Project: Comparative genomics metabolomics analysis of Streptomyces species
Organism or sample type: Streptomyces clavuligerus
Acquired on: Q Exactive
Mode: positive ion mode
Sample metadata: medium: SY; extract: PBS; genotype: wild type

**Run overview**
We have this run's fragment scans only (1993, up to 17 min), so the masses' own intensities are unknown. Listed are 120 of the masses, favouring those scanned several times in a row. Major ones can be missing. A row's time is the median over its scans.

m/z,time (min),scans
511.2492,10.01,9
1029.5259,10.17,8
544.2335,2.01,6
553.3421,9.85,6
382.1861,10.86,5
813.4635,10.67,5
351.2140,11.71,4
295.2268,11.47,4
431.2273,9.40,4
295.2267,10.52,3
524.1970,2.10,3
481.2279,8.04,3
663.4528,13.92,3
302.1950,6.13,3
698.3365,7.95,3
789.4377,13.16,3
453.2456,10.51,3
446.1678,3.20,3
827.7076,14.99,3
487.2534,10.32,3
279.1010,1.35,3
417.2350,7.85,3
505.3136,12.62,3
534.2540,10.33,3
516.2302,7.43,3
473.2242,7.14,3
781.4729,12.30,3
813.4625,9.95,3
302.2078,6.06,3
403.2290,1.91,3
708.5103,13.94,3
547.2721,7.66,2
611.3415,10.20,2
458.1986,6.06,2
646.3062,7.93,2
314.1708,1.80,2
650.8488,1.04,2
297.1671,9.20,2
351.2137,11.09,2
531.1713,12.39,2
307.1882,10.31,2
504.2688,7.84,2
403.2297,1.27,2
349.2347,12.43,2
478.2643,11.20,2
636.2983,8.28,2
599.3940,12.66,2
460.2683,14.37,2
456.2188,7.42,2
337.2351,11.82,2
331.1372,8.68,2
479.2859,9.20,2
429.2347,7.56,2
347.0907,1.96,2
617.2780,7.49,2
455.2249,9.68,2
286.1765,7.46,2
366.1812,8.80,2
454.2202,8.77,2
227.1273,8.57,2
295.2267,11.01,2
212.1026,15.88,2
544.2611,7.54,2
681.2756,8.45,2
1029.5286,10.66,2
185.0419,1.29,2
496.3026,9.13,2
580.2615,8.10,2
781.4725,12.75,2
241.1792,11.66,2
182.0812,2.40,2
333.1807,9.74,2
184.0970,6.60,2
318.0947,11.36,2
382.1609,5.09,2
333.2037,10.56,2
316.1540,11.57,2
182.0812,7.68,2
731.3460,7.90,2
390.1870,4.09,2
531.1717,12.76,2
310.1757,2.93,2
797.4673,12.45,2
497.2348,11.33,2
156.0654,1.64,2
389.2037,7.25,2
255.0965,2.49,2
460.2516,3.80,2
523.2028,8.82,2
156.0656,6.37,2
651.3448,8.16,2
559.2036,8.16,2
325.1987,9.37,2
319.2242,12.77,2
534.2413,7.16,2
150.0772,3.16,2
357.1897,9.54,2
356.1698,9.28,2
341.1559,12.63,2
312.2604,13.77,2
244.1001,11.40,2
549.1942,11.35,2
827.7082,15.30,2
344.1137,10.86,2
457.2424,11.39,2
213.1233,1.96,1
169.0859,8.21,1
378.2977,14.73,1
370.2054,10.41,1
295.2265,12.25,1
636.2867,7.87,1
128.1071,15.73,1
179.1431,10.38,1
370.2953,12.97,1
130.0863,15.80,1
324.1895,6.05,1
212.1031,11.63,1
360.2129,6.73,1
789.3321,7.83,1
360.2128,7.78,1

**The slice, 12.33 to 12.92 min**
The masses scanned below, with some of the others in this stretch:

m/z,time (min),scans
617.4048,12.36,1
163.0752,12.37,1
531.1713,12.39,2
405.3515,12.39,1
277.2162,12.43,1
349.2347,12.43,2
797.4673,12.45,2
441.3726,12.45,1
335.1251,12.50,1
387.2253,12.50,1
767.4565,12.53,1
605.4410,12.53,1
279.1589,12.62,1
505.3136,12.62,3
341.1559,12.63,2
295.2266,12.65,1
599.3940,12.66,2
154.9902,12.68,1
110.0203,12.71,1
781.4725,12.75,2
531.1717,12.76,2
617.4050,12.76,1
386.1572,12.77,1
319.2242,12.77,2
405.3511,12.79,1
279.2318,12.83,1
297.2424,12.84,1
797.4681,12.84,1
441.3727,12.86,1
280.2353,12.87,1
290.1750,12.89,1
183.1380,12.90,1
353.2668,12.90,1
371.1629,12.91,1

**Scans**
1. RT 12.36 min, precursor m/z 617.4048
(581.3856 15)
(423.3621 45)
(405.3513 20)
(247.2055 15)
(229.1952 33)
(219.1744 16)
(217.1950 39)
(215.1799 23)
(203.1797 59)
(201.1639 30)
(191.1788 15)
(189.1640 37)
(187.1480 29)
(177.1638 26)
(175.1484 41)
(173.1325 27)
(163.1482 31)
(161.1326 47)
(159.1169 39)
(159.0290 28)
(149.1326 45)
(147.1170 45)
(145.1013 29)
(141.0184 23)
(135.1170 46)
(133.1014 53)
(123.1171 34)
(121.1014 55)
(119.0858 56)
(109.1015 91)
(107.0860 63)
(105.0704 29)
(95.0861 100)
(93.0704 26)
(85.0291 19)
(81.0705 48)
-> Level 3: related to the [M+H]+ ion of a known compound, CC(=O)OCC1(C)C(OC(C)=O)CCC2(C)CC3CCC4C(=CC(=O)C5C(C)(C)C(OC(C)=O)CCC45C)CC3(C)CC21, with +H2O (+18.0106 Da). Ion formula C36H57O8+. Suggests water added: a hydrated form, or a less dehydrated ion of the same compound.
Peaks: 81.0705 C6H9+; 85.0291 C4H5O2+; 93.0704 C7H9+; 95.0861 C7H11+; 105.0704 C8H9+; 107.0860 C8H11+; 109.1015 C8H13+; 119.0858 C9H11+; 121.1014 C9H13+; 123.1171 C9H15+; 133.1014 C10H13+; 135.1170 C10H15+; 141.0184 C6H5O4+; 145.1013 C11H13+; 147.1170 C11H15+; 149.1326 C11H17+; 159.0290 C6H7O5+; 159.1169 C12H15+; 161.1326 C12H17+; 163.1482 C12H19+; 173.1325 C13H17+; 175.1484 C13H19+; 177.1638 C13H21+; 187.1480 C14H19+; 189.1640 C14H21+; 201.1639 C15H21+; 203.1797 C15H23+; 215.1799 C16H23+; 217.1950 C16H25+; 219.1744 C15H23O+; 229.1952 C17H25+; 247.2055 C17H27O+; 405.3513 C30H45+; 423.3621 C30H47O+ loss of C6H10O7; 581.3856 C36H53O6+ loss of 2 H2O

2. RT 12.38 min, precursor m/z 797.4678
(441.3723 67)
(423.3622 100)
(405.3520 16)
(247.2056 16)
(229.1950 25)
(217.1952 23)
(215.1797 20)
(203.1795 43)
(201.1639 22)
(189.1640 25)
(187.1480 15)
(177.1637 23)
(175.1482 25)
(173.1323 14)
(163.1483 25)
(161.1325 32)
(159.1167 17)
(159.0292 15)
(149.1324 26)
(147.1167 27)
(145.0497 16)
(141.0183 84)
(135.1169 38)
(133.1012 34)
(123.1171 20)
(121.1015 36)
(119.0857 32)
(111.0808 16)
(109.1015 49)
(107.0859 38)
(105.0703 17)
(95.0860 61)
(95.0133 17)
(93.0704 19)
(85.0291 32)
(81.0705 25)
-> [M+H]+ of C42H68O14; a weak lead is Soyasaponin III, CC1(C)CC(O)C2(C)CCC3(C)C(=CCC4C5(C)CCC(OC6OC(C(=O)O)C(O)C(O)C6OC6OC(CO)C(O)C(O)C6O)C(C)(CO)C5CCC43C)C2C1 or something close to it. Estimated probability 0.52.
Peaks: 81.0705 C6H9+; 85.0291 C4H5O2+; 93.0704 C7H9+; 95.0133 C5H3O2+; 95.0860 C7H11+; 105.0703 C8H9+; 107.0859 C8H11+; 109.1015 C8H13+; 111.0808 C7H11O+; 119.0857 C9H11+; 121.1015 C9H13+; 123.1171 C9H15+; 133.1012 C10H13+; 135.1169 C10H15+; 141.0183 C6H5O4+; 145.0497 C6H9O4+; 147.1167 C11H15+; 149.1324 C11H17+; 159.0292 C6H7O5+; 159.1167 C12H15+; 161.1325 C12H17+; 163.1483 C12H19+; 173.1323 C13H17+; 175.1482 C13H19+; 177.1637 C13H21+; 187.1480 C14H19+; 189.1640 C14H21+; 201.1639 C15H21+; 203.1795 C15H23+; 215.1797 C16H23+; 217.1952 C16H25+; 229.1950 C17H25+; 247.2056 C17H27O+; 405.3520 C30H45+; 423.3622 C30H47O+
Possible structures for C42H68O14 [M+H]+ (probability): Soyasaponin III, CC1(C)CC(O)C2(C)CCC3(C)C(=CCC4C5(C)CCC(OC6OC(C(=O)O)C(O)C(O)C6OC6OC(CO)C(O)C(O)C6O)C(C)(CO)C5CCC43C)C2C1: 29%; something else: 71%

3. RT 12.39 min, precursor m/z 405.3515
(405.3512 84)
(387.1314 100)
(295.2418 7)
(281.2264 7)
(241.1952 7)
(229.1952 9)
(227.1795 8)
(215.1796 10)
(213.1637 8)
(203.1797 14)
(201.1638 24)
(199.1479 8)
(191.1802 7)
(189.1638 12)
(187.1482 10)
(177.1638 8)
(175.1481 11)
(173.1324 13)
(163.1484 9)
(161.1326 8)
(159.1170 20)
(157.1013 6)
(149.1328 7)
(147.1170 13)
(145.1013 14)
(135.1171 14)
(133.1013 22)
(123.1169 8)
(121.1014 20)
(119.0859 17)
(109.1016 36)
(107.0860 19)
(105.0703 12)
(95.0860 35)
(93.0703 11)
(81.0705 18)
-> C30H45+; most likely C30H48O2 as [M+H-2H2O]+. No structure assigned. Estimated probability 0.80.
Peaks: 81.0705 C6H9+; 93.0703 C7H9+; 95.0860 C7H11+; 105.0703 C8H9+; 107.0860 C8H11+; 109.1016 C8H13+; 119.0859 C9H11+; 121.1014 C9H13+; 123.1169 C9H15+; 133.1013 C10H13+; 135.1171 C10H15+; 145.1013 C11H13+; 147.1170 C11H15+; 149.1328 C11H17+; 157.1013 C12H13+; 159.1170 C12H15+; 161.1326 C12H17+; 163.1484 C12H19+; 173.1324 C13H17+; 175.1481 C13H19+; 177.1638 C13H21+; 187.1482 C14H19+; 189.1638 C14H21+; 191.1802 C14H23+; 199.1479 C15H19+; 201.1638 C15H21+; 203.1797 C15H23+; 213.1637 C16H21+ loss of C14H24; 215.1796 C16H23+ loss of C14H22; 227.1795 C17H23+ loss of C13H22; 229.1952 C17H25+ loss of C13H20; 241.1952 C18H25+ loss of C12H20; 281.2264 C21H29+ loss of C9H16; 295.2418 C22H31+ loss of C8H14; 405.3512 C30H45+ precursor

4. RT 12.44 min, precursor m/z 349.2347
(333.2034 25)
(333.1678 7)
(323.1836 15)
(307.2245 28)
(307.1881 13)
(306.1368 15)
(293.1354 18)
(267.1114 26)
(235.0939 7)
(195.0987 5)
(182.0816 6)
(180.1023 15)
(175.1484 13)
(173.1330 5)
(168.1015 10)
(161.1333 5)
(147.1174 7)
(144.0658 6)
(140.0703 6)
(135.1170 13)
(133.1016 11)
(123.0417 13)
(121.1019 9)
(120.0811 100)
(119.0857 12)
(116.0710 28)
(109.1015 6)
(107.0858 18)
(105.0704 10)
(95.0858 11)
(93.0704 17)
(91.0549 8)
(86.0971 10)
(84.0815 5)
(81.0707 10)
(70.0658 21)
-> Neutral losses: C2H2O to 307.2245, C3H6 to 307.1881. Small ions: 147.1174 C11H15+, 144.0658 C6H10NO3+, 135.1170 C10H15+, 133.1016 C10H13+, 121.1019 C9H13+, 120.0811 C8H10N+, 119.0857 C9H11+, 116.0710 C5H10NO2+, 109.1015 C8H13+, 107.0858 C8H11+, 105.0704 C8H9+, 95.0858 C7H11+, 93.0704 C7H9+, 91.0549 C7H7+, 86.0971 C5H12N+, 70.0658 C4H8N+. Commonly read as 120.0811 (phenylalanine immonium), 70.0658 (proline immonium), though other structures fit.

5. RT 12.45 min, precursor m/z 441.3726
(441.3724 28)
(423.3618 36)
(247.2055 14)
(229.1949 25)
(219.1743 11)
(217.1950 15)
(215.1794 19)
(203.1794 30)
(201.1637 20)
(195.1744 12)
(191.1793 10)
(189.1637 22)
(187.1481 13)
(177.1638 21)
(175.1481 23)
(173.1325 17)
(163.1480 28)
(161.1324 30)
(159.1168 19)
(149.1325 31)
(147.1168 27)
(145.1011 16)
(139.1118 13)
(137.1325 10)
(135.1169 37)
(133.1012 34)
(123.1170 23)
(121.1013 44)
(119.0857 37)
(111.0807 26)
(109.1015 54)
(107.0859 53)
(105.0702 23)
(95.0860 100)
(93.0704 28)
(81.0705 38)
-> Appears at about the same time as scan 3, and the two masses fit one molecule, C30H48O2, as [M+H-2H2O]+ there and [M+H]+ here. So this ion is probably C30H49O2+.
Peaks: 81.0705 C6H9+; 93.0704 C7H9+; 95.0860 C7H11+; 105.0702 C8H9+; 107.0859 C8H11+; 109.1015 C8H13+; 111.0807 C7H11O+; 119.0857 C9H11+; 121.1013 C9H13+; 123.1170 C9H15+; 133.1012 C10H13+; 135.1169 C10H15+; 137.1325 C10H17+; 139.1118 C9H15O+; 145.1011 C11H13+; 147.1168 C11H15+; 149.1325 C11H17+; 159.1168 C12H15+; 161.1324 C12H17+; 163.1480 C12H19+; 173.1325 C13H17+; 175.1481 C13H19+; 177.1638 C13H21+; 187.1481 C14H19+; 189.1637 C14H21+; 191.1793 C14H23+; 195.1744 C13H23O+; 201.1637 C15H21+; 203.1794 C15H23+; 215.1794 C16H23+; 217.1950 C16H25+; 219.1743 C15H23O+; 229.1949 C17H25+; 247.2055 C17H27O+ loss of C13H22O; 423.3618 C30H47O+ loss of H2O; 441.3724 C30H49O2+ precursor

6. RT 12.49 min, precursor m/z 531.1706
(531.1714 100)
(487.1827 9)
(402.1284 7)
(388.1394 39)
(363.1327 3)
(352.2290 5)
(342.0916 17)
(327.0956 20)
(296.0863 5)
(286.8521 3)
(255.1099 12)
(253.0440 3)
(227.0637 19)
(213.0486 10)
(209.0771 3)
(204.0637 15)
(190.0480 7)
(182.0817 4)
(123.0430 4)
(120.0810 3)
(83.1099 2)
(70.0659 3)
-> Neutral losses: CO2 to 487.1827, C5H7NO3 to 402.1284. Small ions: 120.0810 C8H10N+.

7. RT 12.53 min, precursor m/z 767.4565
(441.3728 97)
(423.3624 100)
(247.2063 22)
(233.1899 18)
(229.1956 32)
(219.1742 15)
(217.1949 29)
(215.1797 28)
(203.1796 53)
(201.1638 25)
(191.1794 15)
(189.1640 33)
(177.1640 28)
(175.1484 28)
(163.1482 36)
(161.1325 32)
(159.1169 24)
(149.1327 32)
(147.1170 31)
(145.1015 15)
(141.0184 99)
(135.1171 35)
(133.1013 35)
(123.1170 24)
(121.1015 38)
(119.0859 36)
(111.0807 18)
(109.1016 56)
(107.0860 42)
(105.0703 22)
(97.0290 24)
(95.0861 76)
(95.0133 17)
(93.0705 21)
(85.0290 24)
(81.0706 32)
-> Likely Soyasaponin IV, CC1(C)CC(O)C2(C)CCC3(C)C(=CCC4C5(C)CCC(OC6OC(C(=O)O)C(O)C(O)C6OC6OCC(O)C(O)C6O)C(C)(CO)C5CCC43C)C2C1 or a close isomer (C41H66O13, [M+H]+). Estimated probability 0.90. Likely class: Prenol lipids.
Peaks: 81.0706 C6H9+; 85.0290 C4H5O2+; 93.0705 C7H9+; 95.0133 C5H3O2+; 95.0861 C7H11+; 97.0290 C5H5O2+; 105.0703 C8H9+; 107.0860 C8H11+; 109.1016 C8H13+; 111.0807 C7H11O+; 119.0859 C9H11+; 121.1015 C9H13+; 123.1170 C9H15+; 133.1013 C10H13+; 135.1171 C10H15+; 141.0184 C6H5O4+; 145.1015 C11H13+; 147.1170 C11H15+; 149.1327 C11H17+; 159.1169 C12H15+; 161.1325 C12H17+; 163.1482 C12H19+; 175.1484 C13H19+; 177.1640 C13H21+; 189.1640 C14H21+; 191.1794 C14H23+; 201.1638 C15H21+; 203.1796 C15H23+; 215.1797 C16H23+; 217.1949 C16H25+; 219.1742 C15H23O+; 229.1956 C17H25+; 233.1899 C16H25O+; 247.2063 C17H27O+; 423.3624 C30H47O+; 441.3728 C30H49O2+

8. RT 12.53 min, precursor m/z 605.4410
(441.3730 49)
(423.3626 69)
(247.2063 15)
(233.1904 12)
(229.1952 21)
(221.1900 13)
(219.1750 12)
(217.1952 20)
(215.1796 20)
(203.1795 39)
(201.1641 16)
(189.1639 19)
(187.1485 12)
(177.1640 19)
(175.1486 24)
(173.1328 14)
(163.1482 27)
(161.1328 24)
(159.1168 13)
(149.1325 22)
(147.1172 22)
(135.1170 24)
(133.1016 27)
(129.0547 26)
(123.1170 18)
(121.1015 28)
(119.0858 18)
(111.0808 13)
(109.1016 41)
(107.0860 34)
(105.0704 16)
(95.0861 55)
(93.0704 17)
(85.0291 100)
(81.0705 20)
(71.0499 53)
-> C36H61O7+; most likely C36H60O7 as [M+H]+. No structure assigned. Estimated probability 0.71.
Peaks: 71.0499 C4H7O+; 81.0705 C6H9+; 85.0291 C4H5O2+; 93.0704 C7H9+; 95.0861 C7H11+; 105.0704 C8H9+; 107.0860 C8H11+; 109.1016 C8H13+; 111.0808 C7H11O+; 119.0858 C9H11+; 121.1015 C9H13+; 123.1170 C9H15+; 129.0547 C6H9O3+; 133.1016 C10H13+; 135.1170 C10H15+; 147.1172 C11H15+; 149.1325 C11H17+; 159.1168 C12H15+; 161.1328 C12H17+; 163.1482 C12H19+; 173.1328 C13H17+; 175.1486 C13H19+; 177.1640 C13H21+; 187.1485 C14H19+; 189.1639 C14H21+; 201.1641 C15H21+; 203.1795 C15H23+; 215.1796 C16H23+; 217.1952 C16H25+; 219.1750 C15H23O+; 221.1900 C15H25O+; 229.1952 C17H25+; 233.1904 C16H25O+; 247.2063 C17H27O+; 423.3626 C30H47O+ loss of C6H14O6; 441.3730 C30H49O2+ loss of C6H12O5

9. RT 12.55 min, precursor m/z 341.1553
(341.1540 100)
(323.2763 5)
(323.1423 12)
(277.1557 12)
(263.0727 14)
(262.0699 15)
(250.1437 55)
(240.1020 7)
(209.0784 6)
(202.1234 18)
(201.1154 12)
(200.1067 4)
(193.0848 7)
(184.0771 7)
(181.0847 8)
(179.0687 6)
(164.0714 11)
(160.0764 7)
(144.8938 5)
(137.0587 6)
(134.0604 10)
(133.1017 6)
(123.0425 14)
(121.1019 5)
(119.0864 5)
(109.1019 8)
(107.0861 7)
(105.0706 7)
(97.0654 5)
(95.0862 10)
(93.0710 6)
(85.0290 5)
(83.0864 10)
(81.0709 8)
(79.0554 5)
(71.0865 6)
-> Small ions: 133.1017 C10H13+, 121.1019 C9H13+, 109.1019 C8H13+, 107.0861 C8H11+, 97.0654 C6H9O+, 95.0862 C7H11+, 85.0290 C4H5O2+.

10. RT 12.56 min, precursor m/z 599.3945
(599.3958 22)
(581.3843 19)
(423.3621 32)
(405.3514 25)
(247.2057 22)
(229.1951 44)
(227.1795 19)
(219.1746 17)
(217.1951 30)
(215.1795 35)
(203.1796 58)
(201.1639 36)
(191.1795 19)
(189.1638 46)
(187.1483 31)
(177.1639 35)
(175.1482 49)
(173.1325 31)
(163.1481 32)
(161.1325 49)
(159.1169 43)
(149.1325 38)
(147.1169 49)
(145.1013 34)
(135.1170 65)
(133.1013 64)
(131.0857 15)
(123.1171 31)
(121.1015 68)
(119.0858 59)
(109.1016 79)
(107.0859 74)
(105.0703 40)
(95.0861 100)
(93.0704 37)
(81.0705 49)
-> [M+H-2H2O]+ of C36H58O9; a weak lead is soyasapogenol B 3-O-beta-glucuronide, CC1(C)CC(O)C2(C)CCC3(C)C(=CCC4C5(C)CCC(OC6OC(C(=O)O)C(O)C(O)C6O)C(C)(CO)C5CCC43C)C2C1 or something close to it. Estimated probability 0.50.
Peaks: 81.0705 C6H9+; 93.0704 C7H9+; 95.0861 C7H11+; 105.0703 C8H9+; 107.0859 C8H11+; 109.1016 C8H13+; 119.0858 C9H11+; 121.1015 C9H13+; 123.1171 C9H15+; 131.0857 C10H11+; 133.1013 C10H13+; 135.1170 C10H15+; 145.1013 C11H13+; 147.1169 C11H15+; 149.1325 C11H17+; 159.1169 C12H15+; 161.1325 C12H17+; 163.1481 C12H19+; 173.1325 C13H17+; 175.1482 C13H19+; 177.1639 C13H21+; 187.1483 C14H19+; 189.1638 C14H21+; 191.1795 C14H23+; 201.1639 C15H21+; 203.1796 C15H23+; 215.1795 C16H23+; 217.1951 C16H25+; 219.1746 C15H23O+; 227.1795 C17H23+; 229.1951 C17H25+; 247.2057 C17H27O+; 405.3514 C30H45+ loss of C6H10O7; 423.3621 C30H47O+ loss of C6H8O6; 581.3843 C36H53O6+ loss of H2O; 599.3958 C36H55O7+ precursor
Possible structures for C36H58O9 [M+H-2H2O]+ (probability): soyasapogenol B 3-O-beta-glucuronide, CC1(C)CC(O)C2(C)CCC3(C)C(=CCC4C5(C)CCC(OC6OC(C(=O)O)C(O)C(O)C6O)C(C)(CO)C5CCC43C)C2C1: 24%; something else: 76%

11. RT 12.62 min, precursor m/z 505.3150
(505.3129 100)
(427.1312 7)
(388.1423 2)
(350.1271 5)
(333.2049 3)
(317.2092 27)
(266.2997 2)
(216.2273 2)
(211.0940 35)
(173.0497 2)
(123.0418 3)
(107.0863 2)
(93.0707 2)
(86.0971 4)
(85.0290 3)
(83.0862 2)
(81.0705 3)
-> Small ions: 85.0290 C4H5O2+, 83.0862 C6H11+, 81.0705 C6H9+.

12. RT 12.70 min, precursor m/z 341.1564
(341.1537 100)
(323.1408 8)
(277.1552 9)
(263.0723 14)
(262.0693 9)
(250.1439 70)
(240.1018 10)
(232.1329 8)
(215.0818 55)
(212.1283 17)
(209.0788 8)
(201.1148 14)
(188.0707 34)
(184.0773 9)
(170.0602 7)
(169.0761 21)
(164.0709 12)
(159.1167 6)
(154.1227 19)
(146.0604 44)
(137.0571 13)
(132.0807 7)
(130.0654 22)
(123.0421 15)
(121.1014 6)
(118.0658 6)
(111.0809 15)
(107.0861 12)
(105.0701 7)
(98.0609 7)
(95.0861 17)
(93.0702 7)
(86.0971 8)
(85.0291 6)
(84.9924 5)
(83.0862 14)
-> Small ions: 159.1167 C12H15+, 132.0807 C9H10N+, 130.0654 C9H8N+, 121.1014 C9H13+, 118.0658 C8H8N+, 111.0809 C7H11O+, 107.0861 C8H11+, 105.0701 C8H9+, 95.0861 C7H11+, 93.0702 C7H9+, 85.0291 C4H5O2+, 83.0862 C6H11+. Commonly read as 130.0654 (indole methylene), though other structures fit.

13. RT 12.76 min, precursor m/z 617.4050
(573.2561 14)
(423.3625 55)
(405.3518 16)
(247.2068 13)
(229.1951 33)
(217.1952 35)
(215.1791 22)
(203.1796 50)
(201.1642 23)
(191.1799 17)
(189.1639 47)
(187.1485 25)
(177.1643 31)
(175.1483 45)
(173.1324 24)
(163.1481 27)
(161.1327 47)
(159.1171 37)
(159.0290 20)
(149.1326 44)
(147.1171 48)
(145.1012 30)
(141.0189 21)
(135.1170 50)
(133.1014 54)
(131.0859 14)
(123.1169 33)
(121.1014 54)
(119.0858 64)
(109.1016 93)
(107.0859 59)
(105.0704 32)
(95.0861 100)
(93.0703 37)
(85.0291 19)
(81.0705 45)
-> Level 3: related to the [M+H]+ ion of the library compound, CC(=O)OCC1(C)C(OC(C)=O)CCC2(C)CC3CCC4=C(CC(=O)C5C4(C)CCC(OC(C)=O)C5(C)C)CC3(C)CC21, with +H2O (+18.0106 Da). Ion formula C36H57O8+. Likely change: water added: a hydrated form, or a less dehydrated ion of the same compound.
Peaks: 81.0705 C6H9+; 85.0291 C4H5O2+; 93.0703 C7H9+; 95.0861 C7H11+; 105.0704 C8H9+; 107.0859 C8H11+; 109.1016 C8H13+; 119.0858 C9H11+; 121.1014 C9H13+; 123.1169 C9H15+; 131.0859 C10H11+; 133.1014 C10H13+; 135.1170 C10H15+; 141.0189 C6H5O4+; 145.1012 C11H13+; 147.1171 C11H15+; 149.1326 C11H17+; 159.0290 C6H7O5+; 159.1171 C12H15+; 161.1327 C12H17+; 163.1481 C12H19+; 173.1324 C13H17+; 175.1483 C13H19+; 177.1643 C13H21+; 187.1485 C14H19+; 189.1639 C14H21+; 191.1799 C14H23+; 201.1642 C15H21+; 203.1796 C15H23+; 215.1791 C16H23+; 217.1952 C16H25+; 229.1951 C17H25+; 247.2068 C17H27O+; 405.3518 C30H45+; 423.3625 C30H47O+ loss of C6H10O7

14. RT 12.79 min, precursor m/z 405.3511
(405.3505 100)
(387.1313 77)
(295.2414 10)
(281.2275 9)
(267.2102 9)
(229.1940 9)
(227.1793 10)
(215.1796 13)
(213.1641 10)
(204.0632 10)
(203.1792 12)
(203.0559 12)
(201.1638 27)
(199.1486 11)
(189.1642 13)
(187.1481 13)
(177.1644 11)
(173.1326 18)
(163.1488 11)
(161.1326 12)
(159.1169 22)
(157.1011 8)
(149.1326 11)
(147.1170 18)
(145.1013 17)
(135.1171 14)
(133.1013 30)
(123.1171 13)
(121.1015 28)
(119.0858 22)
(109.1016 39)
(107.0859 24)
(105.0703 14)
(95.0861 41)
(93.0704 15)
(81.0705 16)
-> Composition C30H45+; not identified further. Estimated probability 0.98.
Peaks: 81.0705 C6H9+; 93.0704 C7H9+; 95.0861 C7H11+; 105.0703 C8H9+; 107.0859 C8H11+; 109.1016 C8H13+; 119.0858 C9H11+; 121.1015 C9H13+; 123.1171 C9H15+; 133.1013 C10H13+; 135.1171 C10H15+; 145.1013 C11H13+; 147.1170 C11H15+; 149.1326 C11H17+; 157.1011 C12H13+; 159.1169 C12H15+; 161.1326 C12H17+; 163.1488 C12H19+; 173.1326 C13H17+; 177.1644 C13H21+; 187.1481 C14H19+; 189.1642 C14H21+; 199.1486 C15H19+; 201.1638 C15H21+; 203.1792 C15H23+; 213.1641 C16H21+ loss of C14H24; 215.1796 C16H23+ loss of C14H22; 227.1793 C17H23+ loss of C13H22; 281.2275 C21H29+ loss of C9H16; 405.3505 C30H45+ precursor
Possible structures for C30H48O2 [M+H-2H2O]+ (probability): Ganodermadiol, CC(=CCCC(C)C1CCC2(C)C3=CCC4C(C)(CCC(O)C4(C)C)C3=CCC12C)CO: 11%; something else: 89%

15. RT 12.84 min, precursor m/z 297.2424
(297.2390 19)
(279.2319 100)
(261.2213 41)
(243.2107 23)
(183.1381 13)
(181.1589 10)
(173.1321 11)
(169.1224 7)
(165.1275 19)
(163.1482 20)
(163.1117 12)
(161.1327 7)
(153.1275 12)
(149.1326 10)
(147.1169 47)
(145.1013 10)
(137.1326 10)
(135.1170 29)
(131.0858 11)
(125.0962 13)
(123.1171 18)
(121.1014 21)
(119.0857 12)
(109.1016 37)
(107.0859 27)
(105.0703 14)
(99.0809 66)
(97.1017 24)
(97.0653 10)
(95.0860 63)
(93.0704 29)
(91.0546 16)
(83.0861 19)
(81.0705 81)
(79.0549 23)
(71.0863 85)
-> Composition C18H33O3+; not identified further. Estimated probability 1.00.
Peaks: 71.0863 C5H11+; 79.0549 C6H7+; 81.0705 C6H9+; 83.0861 C6H11+; 91.0546 C7H7+; 93.0704 C7H9+; 95.0860 C7H11+; 97.0653 C6H9O+; 97.1017 C7H13+; 99.0809 C6H11O+ loss of C12H22O2; 105.0703 C8H9+; 107.0859 C8H11+ loss of C10H22O3; 109.1016 C8H13+ loss of C10H20O3; 119.0857 C9H11+; 121.1014 C9H13+ loss of C9H20O3; 123.1171 C9H15+ loss of C9H18O3; 125.0962 C8H13O+ loss of C10H20O2; 131.0858 C10H11+; 135.1170 C10H15+ loss of C8H18O3; 137.1326 C10H17+ loss of C8H16O3; 145.1013 C11H13+; 147.1169 C11H15+; 149.1326 C11H17+ loss of C7H16O3; 153.1275 C10H17O+ loss of C8H16O2; 161.1327 C12H17+; 163.1117 C11H15O+; 163.1482 C12H19+ loss of C6H14O3; 165.1275 C11H17O+ loss of C7H16O2; 169.1224 C10H17O2+ loss of C8H16O; 181.1589 C12H21O+ loss of C6H12O2; 183.1381 C11H19O2+ loss of C7H14O; 243.2107 C18H27+ loss of 3 H2O; 261.2213 C18H29O+ loss of 2 H2O; 279.2319 C18H31O2+ loss of H2O

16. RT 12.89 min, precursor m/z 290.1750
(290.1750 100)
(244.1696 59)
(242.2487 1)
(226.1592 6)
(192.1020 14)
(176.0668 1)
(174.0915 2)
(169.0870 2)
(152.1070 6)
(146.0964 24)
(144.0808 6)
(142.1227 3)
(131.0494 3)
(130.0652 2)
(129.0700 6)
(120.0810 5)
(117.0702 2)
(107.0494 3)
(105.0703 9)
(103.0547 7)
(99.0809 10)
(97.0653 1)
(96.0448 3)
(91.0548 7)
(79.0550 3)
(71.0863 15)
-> Composition C17H24NO3+; not identified further. Estimated probability 1.00. Likely class: Carboxylic acids and derivatives.
Peaks: 71.0863 C5H11+; 79.0550 C6H7+; 91.0548 C7H7+ loss of C10H17NO3; 96.0448 C5H6NO+ loss of C12H18O2; 99.0809 C6H11O+ loss of C11H13NO2; 103.0547 C8H7+ loss of C9H17NO3; 105.0703 C8H9+ loss of C9H15NO3; 107.0494 C7H7O+ loss of C10H17NO2; 120.0810 C8H10N+ loss of C9H14O3; 129.0700 C10H9+ loss of C7H15NO3; 131.0494 C9H7O+ loss of C8H17NO2; 142.1227 C8H16NO+ loss of C9H8O2; 144.0808 C10H10N+ loss of C7H14O3; 146.0964 C10H12N+ loss of C7H12O3; 152.1070 C9H14NO+ loss of C8H10O2; 174.0915 C11H12NO+ loss of C6H12O2; 192.1020 C11H14NO2+ loss of C6H10O; 226.1592 C16H20N+ loss of CH2O2 + H2O; 244.1696 C16H22NO+ loss of CH2O2; 290.1750 C17H24NO3+ precursor

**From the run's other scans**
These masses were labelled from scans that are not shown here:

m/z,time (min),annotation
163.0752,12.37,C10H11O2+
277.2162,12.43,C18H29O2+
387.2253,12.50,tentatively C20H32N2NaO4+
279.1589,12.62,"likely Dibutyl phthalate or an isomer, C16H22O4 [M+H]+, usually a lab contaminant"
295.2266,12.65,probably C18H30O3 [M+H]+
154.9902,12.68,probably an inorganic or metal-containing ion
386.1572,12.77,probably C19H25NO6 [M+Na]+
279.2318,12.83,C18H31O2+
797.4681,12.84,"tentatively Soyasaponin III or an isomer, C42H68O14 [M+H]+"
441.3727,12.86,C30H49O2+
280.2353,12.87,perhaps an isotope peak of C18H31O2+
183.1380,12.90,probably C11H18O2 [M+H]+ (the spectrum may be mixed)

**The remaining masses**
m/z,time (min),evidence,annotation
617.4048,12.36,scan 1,C36H57O8+
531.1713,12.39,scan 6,unlabelled
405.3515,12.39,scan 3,probably C30H48O2 [M+H-2H2O]+
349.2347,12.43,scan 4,unlabelled
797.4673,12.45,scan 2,"tentatively Soyasaponin III or an isomer, C42H68O14 [M+H]+"
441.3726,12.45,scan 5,C30H49O2+
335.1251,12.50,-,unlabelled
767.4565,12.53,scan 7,"likely Soyasaponin IV or an isomer, C41H66O13 [M+H]+"
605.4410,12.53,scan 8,probably C36H60O7 [M+H]+
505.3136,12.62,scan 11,unlabelled
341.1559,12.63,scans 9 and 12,unlabelled
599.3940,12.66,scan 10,"tentatively soyasapogenol B 3-O-beta-glucuronide or an isomer, C36H58O9 [M+H-2H2O]+"
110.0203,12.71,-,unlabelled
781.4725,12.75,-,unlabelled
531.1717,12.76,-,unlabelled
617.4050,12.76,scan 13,C36H57O8+
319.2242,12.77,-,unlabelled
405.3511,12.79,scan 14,C30H45+
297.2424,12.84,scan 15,C18H33O3+
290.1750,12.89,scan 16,C17H24NO3+
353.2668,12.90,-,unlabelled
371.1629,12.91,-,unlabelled